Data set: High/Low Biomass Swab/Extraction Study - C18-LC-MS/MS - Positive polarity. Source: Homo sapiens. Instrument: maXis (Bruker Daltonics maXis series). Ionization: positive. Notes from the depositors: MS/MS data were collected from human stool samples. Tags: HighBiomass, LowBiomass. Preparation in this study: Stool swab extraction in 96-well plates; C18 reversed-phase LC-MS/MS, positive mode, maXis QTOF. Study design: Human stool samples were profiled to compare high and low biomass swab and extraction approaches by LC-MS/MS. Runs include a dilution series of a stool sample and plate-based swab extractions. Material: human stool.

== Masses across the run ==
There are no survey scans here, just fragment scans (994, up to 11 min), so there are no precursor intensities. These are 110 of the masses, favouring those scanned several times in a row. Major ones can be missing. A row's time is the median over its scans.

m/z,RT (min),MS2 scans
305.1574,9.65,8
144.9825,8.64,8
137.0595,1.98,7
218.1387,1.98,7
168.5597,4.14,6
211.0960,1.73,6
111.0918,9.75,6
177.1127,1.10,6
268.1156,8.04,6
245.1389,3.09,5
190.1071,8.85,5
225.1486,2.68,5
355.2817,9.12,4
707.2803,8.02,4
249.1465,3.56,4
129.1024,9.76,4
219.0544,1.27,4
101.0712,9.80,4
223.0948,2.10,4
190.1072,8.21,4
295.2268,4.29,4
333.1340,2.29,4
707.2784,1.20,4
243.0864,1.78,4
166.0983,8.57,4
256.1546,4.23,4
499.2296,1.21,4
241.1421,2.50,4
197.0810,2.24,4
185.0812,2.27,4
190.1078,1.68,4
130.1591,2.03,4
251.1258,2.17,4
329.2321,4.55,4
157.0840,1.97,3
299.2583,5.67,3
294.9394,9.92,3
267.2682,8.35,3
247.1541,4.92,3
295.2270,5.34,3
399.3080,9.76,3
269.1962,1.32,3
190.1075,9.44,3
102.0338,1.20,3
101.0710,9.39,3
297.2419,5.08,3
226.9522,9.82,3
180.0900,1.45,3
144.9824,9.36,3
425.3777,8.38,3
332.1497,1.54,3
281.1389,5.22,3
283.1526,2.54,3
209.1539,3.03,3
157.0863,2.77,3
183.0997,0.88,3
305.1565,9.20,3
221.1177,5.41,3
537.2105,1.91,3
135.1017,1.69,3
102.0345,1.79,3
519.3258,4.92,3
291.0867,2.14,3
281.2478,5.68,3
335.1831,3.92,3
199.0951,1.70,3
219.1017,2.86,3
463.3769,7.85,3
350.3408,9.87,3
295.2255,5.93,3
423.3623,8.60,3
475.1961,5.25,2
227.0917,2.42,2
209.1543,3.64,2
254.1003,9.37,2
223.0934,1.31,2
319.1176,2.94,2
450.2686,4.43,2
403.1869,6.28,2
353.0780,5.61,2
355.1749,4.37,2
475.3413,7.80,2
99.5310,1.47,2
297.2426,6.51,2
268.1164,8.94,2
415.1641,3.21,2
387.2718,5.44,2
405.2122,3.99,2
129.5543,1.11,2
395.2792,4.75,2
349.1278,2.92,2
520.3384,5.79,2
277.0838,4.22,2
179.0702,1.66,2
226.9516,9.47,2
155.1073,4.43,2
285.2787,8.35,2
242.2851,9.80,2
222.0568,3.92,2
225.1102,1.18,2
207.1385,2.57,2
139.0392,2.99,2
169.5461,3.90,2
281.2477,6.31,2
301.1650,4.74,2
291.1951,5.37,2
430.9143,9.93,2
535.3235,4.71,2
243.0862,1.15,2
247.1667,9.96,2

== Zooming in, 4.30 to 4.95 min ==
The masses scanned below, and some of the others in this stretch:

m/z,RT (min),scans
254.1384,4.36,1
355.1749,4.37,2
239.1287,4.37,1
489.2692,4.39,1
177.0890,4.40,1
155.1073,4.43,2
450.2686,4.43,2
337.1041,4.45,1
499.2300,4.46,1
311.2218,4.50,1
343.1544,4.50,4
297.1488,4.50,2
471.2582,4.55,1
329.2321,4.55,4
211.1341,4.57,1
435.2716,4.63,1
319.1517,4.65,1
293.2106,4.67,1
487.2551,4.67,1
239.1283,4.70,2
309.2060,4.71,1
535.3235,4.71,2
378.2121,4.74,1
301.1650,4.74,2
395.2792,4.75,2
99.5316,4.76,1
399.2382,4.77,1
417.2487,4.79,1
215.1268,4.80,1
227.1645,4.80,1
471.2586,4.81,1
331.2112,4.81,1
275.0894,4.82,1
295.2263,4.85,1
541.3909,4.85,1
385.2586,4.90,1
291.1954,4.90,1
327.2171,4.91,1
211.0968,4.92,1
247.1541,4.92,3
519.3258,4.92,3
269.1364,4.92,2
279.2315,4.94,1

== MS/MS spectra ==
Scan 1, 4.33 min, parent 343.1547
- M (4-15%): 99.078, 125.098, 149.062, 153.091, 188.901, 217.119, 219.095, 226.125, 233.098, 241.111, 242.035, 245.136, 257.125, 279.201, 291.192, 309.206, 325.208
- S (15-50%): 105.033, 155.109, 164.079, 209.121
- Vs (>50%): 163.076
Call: Likely formula C20H22O5 ([M+H]+, ion C20H23O5+).

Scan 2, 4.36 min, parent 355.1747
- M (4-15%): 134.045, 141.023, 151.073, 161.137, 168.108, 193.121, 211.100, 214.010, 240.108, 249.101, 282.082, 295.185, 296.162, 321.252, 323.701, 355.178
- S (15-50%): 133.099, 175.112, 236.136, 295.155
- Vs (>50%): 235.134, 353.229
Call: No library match. Formula: undetermined. Precursor loses C2H4O2 to 295.155, C6H10O5 to 193.121, C6H12O6 to 175.112.

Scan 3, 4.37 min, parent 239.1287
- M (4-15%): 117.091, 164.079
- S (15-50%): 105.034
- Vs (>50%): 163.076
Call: Likely formula C13H18O4 ([M+H]+, ion C13H19O4+). Confidence 0.97.
Fragment ions: 105.034 = C7H5O+ loss of C6H14O3 | 117.091 = C6H13O2+ loss of C7H6O2 | 163.076 = C10H11O2+ loss of C3H8O2

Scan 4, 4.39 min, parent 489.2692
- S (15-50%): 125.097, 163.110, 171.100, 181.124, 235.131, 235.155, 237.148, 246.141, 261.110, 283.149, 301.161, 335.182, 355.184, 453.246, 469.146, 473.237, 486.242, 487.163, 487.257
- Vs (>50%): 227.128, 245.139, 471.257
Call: Possibly a dimer of the ion at 245.139. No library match. Candidate ion formulas, none certain: C23H38N4NaO6+, score 0.13. Precursor loses H2O to 471.257, 2 H2O to 453.246.

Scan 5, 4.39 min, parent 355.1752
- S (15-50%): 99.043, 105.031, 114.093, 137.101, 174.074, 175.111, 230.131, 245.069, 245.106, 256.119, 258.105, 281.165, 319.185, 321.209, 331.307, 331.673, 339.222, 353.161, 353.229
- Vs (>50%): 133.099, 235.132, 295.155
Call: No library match. Formula: undetermined. Precursor loses C2H4O2 to 295.155, C6H12O6 to 175.111. Small ions: 114.093 C6H12NO+.

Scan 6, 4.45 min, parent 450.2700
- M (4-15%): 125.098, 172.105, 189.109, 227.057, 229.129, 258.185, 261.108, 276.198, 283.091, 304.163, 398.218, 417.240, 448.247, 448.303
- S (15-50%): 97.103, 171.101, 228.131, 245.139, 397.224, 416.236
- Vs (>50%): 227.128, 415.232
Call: Tentative composition C21H40NO9+.
Fragment ions: 171.101 = C9H15O3+ | 227.057 = C10H11O6+ | 227.128 = C12H19O4+ | 245.139 = C12H21O5+ | 397.224 = C21H33O7+ loss of 2 H2O + NH3 | 398.218 = C20H32NO7+ | 415.232 = C21H35O8+ loss of H2O + NH3

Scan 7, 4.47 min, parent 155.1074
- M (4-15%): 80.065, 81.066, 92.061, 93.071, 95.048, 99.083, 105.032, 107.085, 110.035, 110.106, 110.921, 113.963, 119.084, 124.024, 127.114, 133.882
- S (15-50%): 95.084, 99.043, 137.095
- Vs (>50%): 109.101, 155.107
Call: Likely formula C9H14O2 ([M+H]+, ion C9H15O2+). A better scan would help confirm this. Confidence 0.88.
Structure candidates for C9H14O2 [M+H]+, most likely first: 4-methyl-2-propan-2-yl-2,3-dihydropyran-6-one, CC1=CC(=O)OC(C(C)C)C1 0.30 | 2-nonen-4-olide, CCCCCC1C=CC(=O)O1 0.13 | 2-butan-2-yl-2,3-dihydropyran-6-one, CCC(C)C1CC=CC(=O)O1 0.03 | 2-butyl-3-methyl-2H-furan-5-one, CCCCC1OC(=O)C=C1C 0.03 | 2-(3-methylcyclohexen-1-yl)acetic acid, CC1C=C(CC(=O)O)CCC1 0.03 | something else 0.48
Fragment ions: 93.071 = C7H9+ loss of C2H6O2 | 95.048 = C6H7O+ loss of C3H8O | 99.043 = C5H7O2+ loss of C4H8 | 107.085 = C8H11+ loss of CH4O2 | 109.101 = C8H13+ loss of CH2O2 | 155.107 = C9H15O2+ precursor

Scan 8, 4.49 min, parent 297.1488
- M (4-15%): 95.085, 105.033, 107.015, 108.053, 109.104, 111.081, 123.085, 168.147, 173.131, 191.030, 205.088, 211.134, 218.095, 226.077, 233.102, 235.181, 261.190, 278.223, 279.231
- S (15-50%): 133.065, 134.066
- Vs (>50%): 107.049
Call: Ion formula C19H21O3+; adduct and structure open. Confidence 0.99.
Fragment ions: 95.085 = C7H11+ | 105.033 = C7H5O+ loss of C12H16O2 | 107.049 = C7H7O+ loss of C12H14O2 | 111.081 = C7H11O+ loss of C12H10O2 | 133.065 = C9H9O+ loss of C10H12O2

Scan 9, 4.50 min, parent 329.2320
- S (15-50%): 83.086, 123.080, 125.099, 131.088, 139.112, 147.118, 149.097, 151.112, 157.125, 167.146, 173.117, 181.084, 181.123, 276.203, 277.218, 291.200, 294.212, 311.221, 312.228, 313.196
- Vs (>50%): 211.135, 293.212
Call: Tentative composition C18H33O5+. Much of the strong signal is not assigned to this ion.

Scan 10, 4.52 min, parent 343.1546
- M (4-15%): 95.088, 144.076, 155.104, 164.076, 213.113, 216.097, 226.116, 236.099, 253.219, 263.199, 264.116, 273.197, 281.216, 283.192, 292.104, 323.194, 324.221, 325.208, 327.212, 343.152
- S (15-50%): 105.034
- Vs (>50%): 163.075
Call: [M+H]+ of C20H22O5; a weak lead is Di(propylene glycol) dibenzoate, CC(COCC(C)OC(=O)c1ccccc1)OC(=O)c1ccccc1 or something close to it. Confidence 0.57.
Structure candidates for C20H22O5 [M+H]+, most likely first: Di(propylene glycol) dibenzoate, CC(COCC(C)OC(=O)c1ccccc1)OC(=O)c1ccccc1 0.43 | 3-(3-benzoyloxypropoxy)propyl benzoate, O=C(OCCCOCCCOC(=O)c1ccccc1)c1ccccc1 0.07 | 2-(2-benzoyloxypropoxy)propyl benzoate, CC(COC(=O)c1ccccc1)OCC(C)OC(=O)c1ccccc1 0.06 | something else 0.44
Fragment ions: 105.034 = C7H5O+ | 163.075 = C10H11O2+ loss of C10H12O3 | 213.113 = C11H17O4+ loss of C9H6O | 343.152 = C20H23O5+ precursor

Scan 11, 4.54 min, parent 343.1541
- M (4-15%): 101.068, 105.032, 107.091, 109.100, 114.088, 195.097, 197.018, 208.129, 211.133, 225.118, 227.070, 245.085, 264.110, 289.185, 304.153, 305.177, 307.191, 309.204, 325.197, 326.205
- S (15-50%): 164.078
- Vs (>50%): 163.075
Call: [M+H]+ of C20H22O5; probably Di(propylene glycol) dibenzoate, CC(COCC(C)OC(=O)c1ccccc1)OC(=O)c1ccccc1 or a near isomer. Confidence 0.74.
Structure candidates for C20H22O5 [M+H]+, most likely first: Di(propylene glycol) dibenzoate, CC(COCC(C)OC(=O)c1ccccc1)OC(=O)c1ccccc1 0.43 | something else 0.57
Fragment ions: 105.032 = C7H5O+ | 163.075 = C10H11O2+ loss of C10H12O3 | 211.133 = C12H19O3+ loss of C8H4O2 | 227.070 = C14H11O3+ loss of C6H12O2

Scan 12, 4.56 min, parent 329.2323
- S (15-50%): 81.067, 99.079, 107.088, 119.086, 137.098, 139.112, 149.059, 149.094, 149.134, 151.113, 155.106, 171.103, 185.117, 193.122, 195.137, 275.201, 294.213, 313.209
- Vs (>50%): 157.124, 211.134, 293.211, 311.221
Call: Tentative composition C18H33O5+. Confidence 0.80.
Fragment ions: 99.079 = C6H11O+ | 119.086 = C9H11+ | 137.098 = C9H13O+ loss of C9H20O4 | 139.112 = C9H15O+ loss of C9H18O4 | 149.059 = C9H9O2+ | 149.134 = C11H17+ loss of C7H16O5 | 151.113 = C10H15O+ loss of C8H18O4 | 155.106 = C9H15O2+ loss of C9H18O3 | 157.124 = C9H17O2+ loss of C9H16O3 | 171.103 = C9H15O3+ loss of C9H18O2 | 185.117 = C10H17O3+ loss of C8H16O2 | 195.137 = C12H19O2+ loss of C6H14O3 | 211.134 = C12H19O3+ loss of C6H14O2 | 275.201 = C18H27O2+ loss of 3 H2O | 293.211 = C18H29O3+ loss of 2 H2O | 311.221 = C18H31O4+ loss of H2O

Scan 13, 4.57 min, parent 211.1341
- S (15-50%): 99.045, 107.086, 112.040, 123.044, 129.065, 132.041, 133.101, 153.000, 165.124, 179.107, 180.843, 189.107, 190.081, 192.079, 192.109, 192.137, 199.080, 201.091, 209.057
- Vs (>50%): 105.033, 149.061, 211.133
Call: Tentative composition C12H19O3+. Much of the strong signal is not assigned to this ion.

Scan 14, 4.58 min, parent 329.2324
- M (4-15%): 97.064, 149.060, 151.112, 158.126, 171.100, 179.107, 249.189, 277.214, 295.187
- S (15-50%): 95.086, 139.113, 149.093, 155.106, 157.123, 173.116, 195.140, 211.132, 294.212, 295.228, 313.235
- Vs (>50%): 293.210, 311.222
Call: Likely formula C18H32O5 ([M+H]+, ion C18H33O5+). Confidence 0.77.
Fragment ions: 95.086 = C7H11+ | 97.064 = C6H9O+ | 139.113 = C9H15O+ loss of C9H18O4 | 149.060 = C9H9O2+ | 151.112 = C10H15O+ loss of C8H18O4 | 155.106 = C9H15O2+ loss of C9H18O3 | 157.123 = C9H17O2+ loss of C9H16O3 | 173.116 = C9H17O3+ loss of C9H16O2 | 179.107 = C11H15O2+ | 195.140 = C12H19O2+ loss of C6H14O3 | 211.132 = C12H19O3+ loss of C6H14O2 | 293.210 = C18H29O3+ loss of 2 H2O | 311.222 = C18H31O4+ loss of H2O

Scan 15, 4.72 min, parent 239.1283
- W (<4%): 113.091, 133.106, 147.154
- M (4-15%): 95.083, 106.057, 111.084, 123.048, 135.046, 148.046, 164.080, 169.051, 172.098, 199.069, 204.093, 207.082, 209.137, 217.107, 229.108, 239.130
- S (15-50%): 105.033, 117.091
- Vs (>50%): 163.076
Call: Likely formula C13H18O4 ([M+H]+, ion C13H19O4+). A better scan would help confirm this. Confidence 0.87.
Structure candidates for C13H18O4 [M+H]+, most likely first: 1-(2-hydroxypropoxy)propan-2-yl benzoate, CC(O)COCC(C)OC(=O)c1ccccc1 0.30 | 1-(1-hydroxypropan-2-yloxy)propan-2-yl benzoate, CC(CO)OCC(C)OC(=O)c1ccccc1 0.03 | something else 0.67
Fragment ions: 105.033 = C7H5O+ loss of C6H14O3 | 117.091 = C6H13O2+ loss of C7H6O2 | 163.076 = C10H11O2+ loss of C3H8O2 | 169.051 = C8H9O4+ loss of C5H10 | 239.130 = C13H19O4+ precursor

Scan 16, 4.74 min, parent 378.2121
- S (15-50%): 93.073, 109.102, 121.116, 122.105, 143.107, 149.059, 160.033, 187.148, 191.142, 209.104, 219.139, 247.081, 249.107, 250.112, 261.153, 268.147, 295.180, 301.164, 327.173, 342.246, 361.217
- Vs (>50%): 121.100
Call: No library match. Formula: undetermined. Small ions: 109.102 C8H13+.

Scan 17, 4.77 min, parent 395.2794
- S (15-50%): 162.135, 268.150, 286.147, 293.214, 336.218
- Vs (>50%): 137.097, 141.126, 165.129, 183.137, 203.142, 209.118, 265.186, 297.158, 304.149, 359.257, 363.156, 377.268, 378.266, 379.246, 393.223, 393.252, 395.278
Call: Tentative composition C23H39O5+.

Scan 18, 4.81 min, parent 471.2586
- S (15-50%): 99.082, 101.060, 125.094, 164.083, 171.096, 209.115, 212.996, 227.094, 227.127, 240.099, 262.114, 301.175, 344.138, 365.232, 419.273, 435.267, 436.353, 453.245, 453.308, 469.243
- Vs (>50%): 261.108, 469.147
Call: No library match. Formula: undetermined. Precursor loses H2O to 453.245. Small ions: 99.082 C6H11O+.

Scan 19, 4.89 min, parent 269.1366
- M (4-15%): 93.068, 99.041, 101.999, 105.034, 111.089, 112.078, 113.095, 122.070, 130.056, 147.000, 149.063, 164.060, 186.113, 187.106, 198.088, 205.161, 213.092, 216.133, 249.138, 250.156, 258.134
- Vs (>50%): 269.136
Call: Tentative composition C12H22NaO5+. This ion alone may not settle the call.

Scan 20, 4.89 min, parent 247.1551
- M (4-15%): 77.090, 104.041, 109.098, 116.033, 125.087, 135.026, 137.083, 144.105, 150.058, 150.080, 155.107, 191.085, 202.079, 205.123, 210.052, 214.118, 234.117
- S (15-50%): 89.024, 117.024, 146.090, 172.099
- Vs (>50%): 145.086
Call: Tentative composition C12H23O5+. A better scan would help confirm this. Much of the strong signal is not assigned to this ion.

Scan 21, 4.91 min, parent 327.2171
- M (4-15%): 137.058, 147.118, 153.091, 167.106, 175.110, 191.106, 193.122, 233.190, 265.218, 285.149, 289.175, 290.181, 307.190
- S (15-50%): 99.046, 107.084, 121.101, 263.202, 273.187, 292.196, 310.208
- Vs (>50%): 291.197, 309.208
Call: Tentative composition C18H31O5+. Confidence 0.89.
Fragment ions: 121.101 = C9H13+ | 137.058 = C8H9O2+ loss of C10H22O3 | 147.118 = C11H15+ loss of C7H16O5 | 153.091 = C9H13O2+ loss of C9H18O3 | 167.106 = C10H15O2+ loss of C8H16O3 | 193.122 = C12H17O2+ loss of C6H14O3 | 233.190 = C16H25O+ loss of C2H6O4 | 263.202 = C17H27O2+ loss of CH2O2 + H2O | 265.218 = C17H29O2+ loss of CH2O3 | 273.187 = C18H25O2+ loss of 3 H2O | 291.197 = C18H27O3+ loss of 2 H2O | 309.208 = C18H29O4+ loss of H2O

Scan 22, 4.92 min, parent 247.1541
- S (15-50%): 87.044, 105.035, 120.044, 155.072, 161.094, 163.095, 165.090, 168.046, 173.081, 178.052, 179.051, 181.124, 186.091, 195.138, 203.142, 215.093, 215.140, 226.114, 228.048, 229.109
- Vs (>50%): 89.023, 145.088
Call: Tentative composition C12H23O5+. A better scan would help confirm this. Much of the strong signal is not assigned to this ion.

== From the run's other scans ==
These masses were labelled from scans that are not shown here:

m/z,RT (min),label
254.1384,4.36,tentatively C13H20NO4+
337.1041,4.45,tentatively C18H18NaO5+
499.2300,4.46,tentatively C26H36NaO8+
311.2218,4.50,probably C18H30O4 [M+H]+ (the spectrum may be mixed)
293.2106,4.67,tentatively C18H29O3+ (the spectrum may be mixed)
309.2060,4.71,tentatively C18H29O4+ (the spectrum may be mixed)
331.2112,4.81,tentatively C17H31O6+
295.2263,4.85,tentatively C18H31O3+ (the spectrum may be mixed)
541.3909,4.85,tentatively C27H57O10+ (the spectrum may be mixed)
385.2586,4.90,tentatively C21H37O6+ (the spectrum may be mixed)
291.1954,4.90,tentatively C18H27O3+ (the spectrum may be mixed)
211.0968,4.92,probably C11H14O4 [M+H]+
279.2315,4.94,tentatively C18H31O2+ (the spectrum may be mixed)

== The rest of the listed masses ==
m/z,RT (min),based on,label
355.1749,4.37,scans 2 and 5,unassigned
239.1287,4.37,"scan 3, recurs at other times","probably C13H18O4 [M+H]+ (perhaps background, or a peak's tail)"
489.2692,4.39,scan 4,unassigned
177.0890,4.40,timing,probably [M+Na]+ of the molecule that gives 155.1073 (C9H14O2)
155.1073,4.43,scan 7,probably C9H14O2 [M+H]+
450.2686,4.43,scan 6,tentatively C21H40NO9+
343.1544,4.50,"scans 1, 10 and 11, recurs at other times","likely Di(propylene glycol) dibenzoate or an isomer, C20H22O5 [M+H]+, usually a lab contaminant (perhaps background, or a peak's tail)"
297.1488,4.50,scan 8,C19H21O3+
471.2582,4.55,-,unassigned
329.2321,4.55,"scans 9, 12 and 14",probably C18H32O5 [M+H]+
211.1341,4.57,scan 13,tentatively C12H19O3+ (the spectrum may be mixed)
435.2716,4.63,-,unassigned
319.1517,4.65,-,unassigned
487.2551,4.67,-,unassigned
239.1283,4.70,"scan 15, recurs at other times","probably C13H18O4 [M+H]+ (perhaps background, or a peak's tail)"
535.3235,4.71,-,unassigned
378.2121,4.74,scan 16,unassigned
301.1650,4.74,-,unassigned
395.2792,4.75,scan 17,tentatively C23H39O5+
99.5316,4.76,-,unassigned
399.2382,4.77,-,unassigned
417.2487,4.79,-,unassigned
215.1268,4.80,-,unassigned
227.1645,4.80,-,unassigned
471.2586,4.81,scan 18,unassigned
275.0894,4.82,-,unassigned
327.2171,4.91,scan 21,tentatively C18H31O5+
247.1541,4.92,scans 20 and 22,tentatively C12H23O5+ (the spectrum may be mixed)
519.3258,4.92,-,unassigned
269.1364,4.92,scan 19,tentatively C12H22NaO5+

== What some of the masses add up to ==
- At 4.43 min, 2 masses probably come from one molecule, C9H14O2: 155.1073 [M+H]+ and 177.0890 [M+Na]+.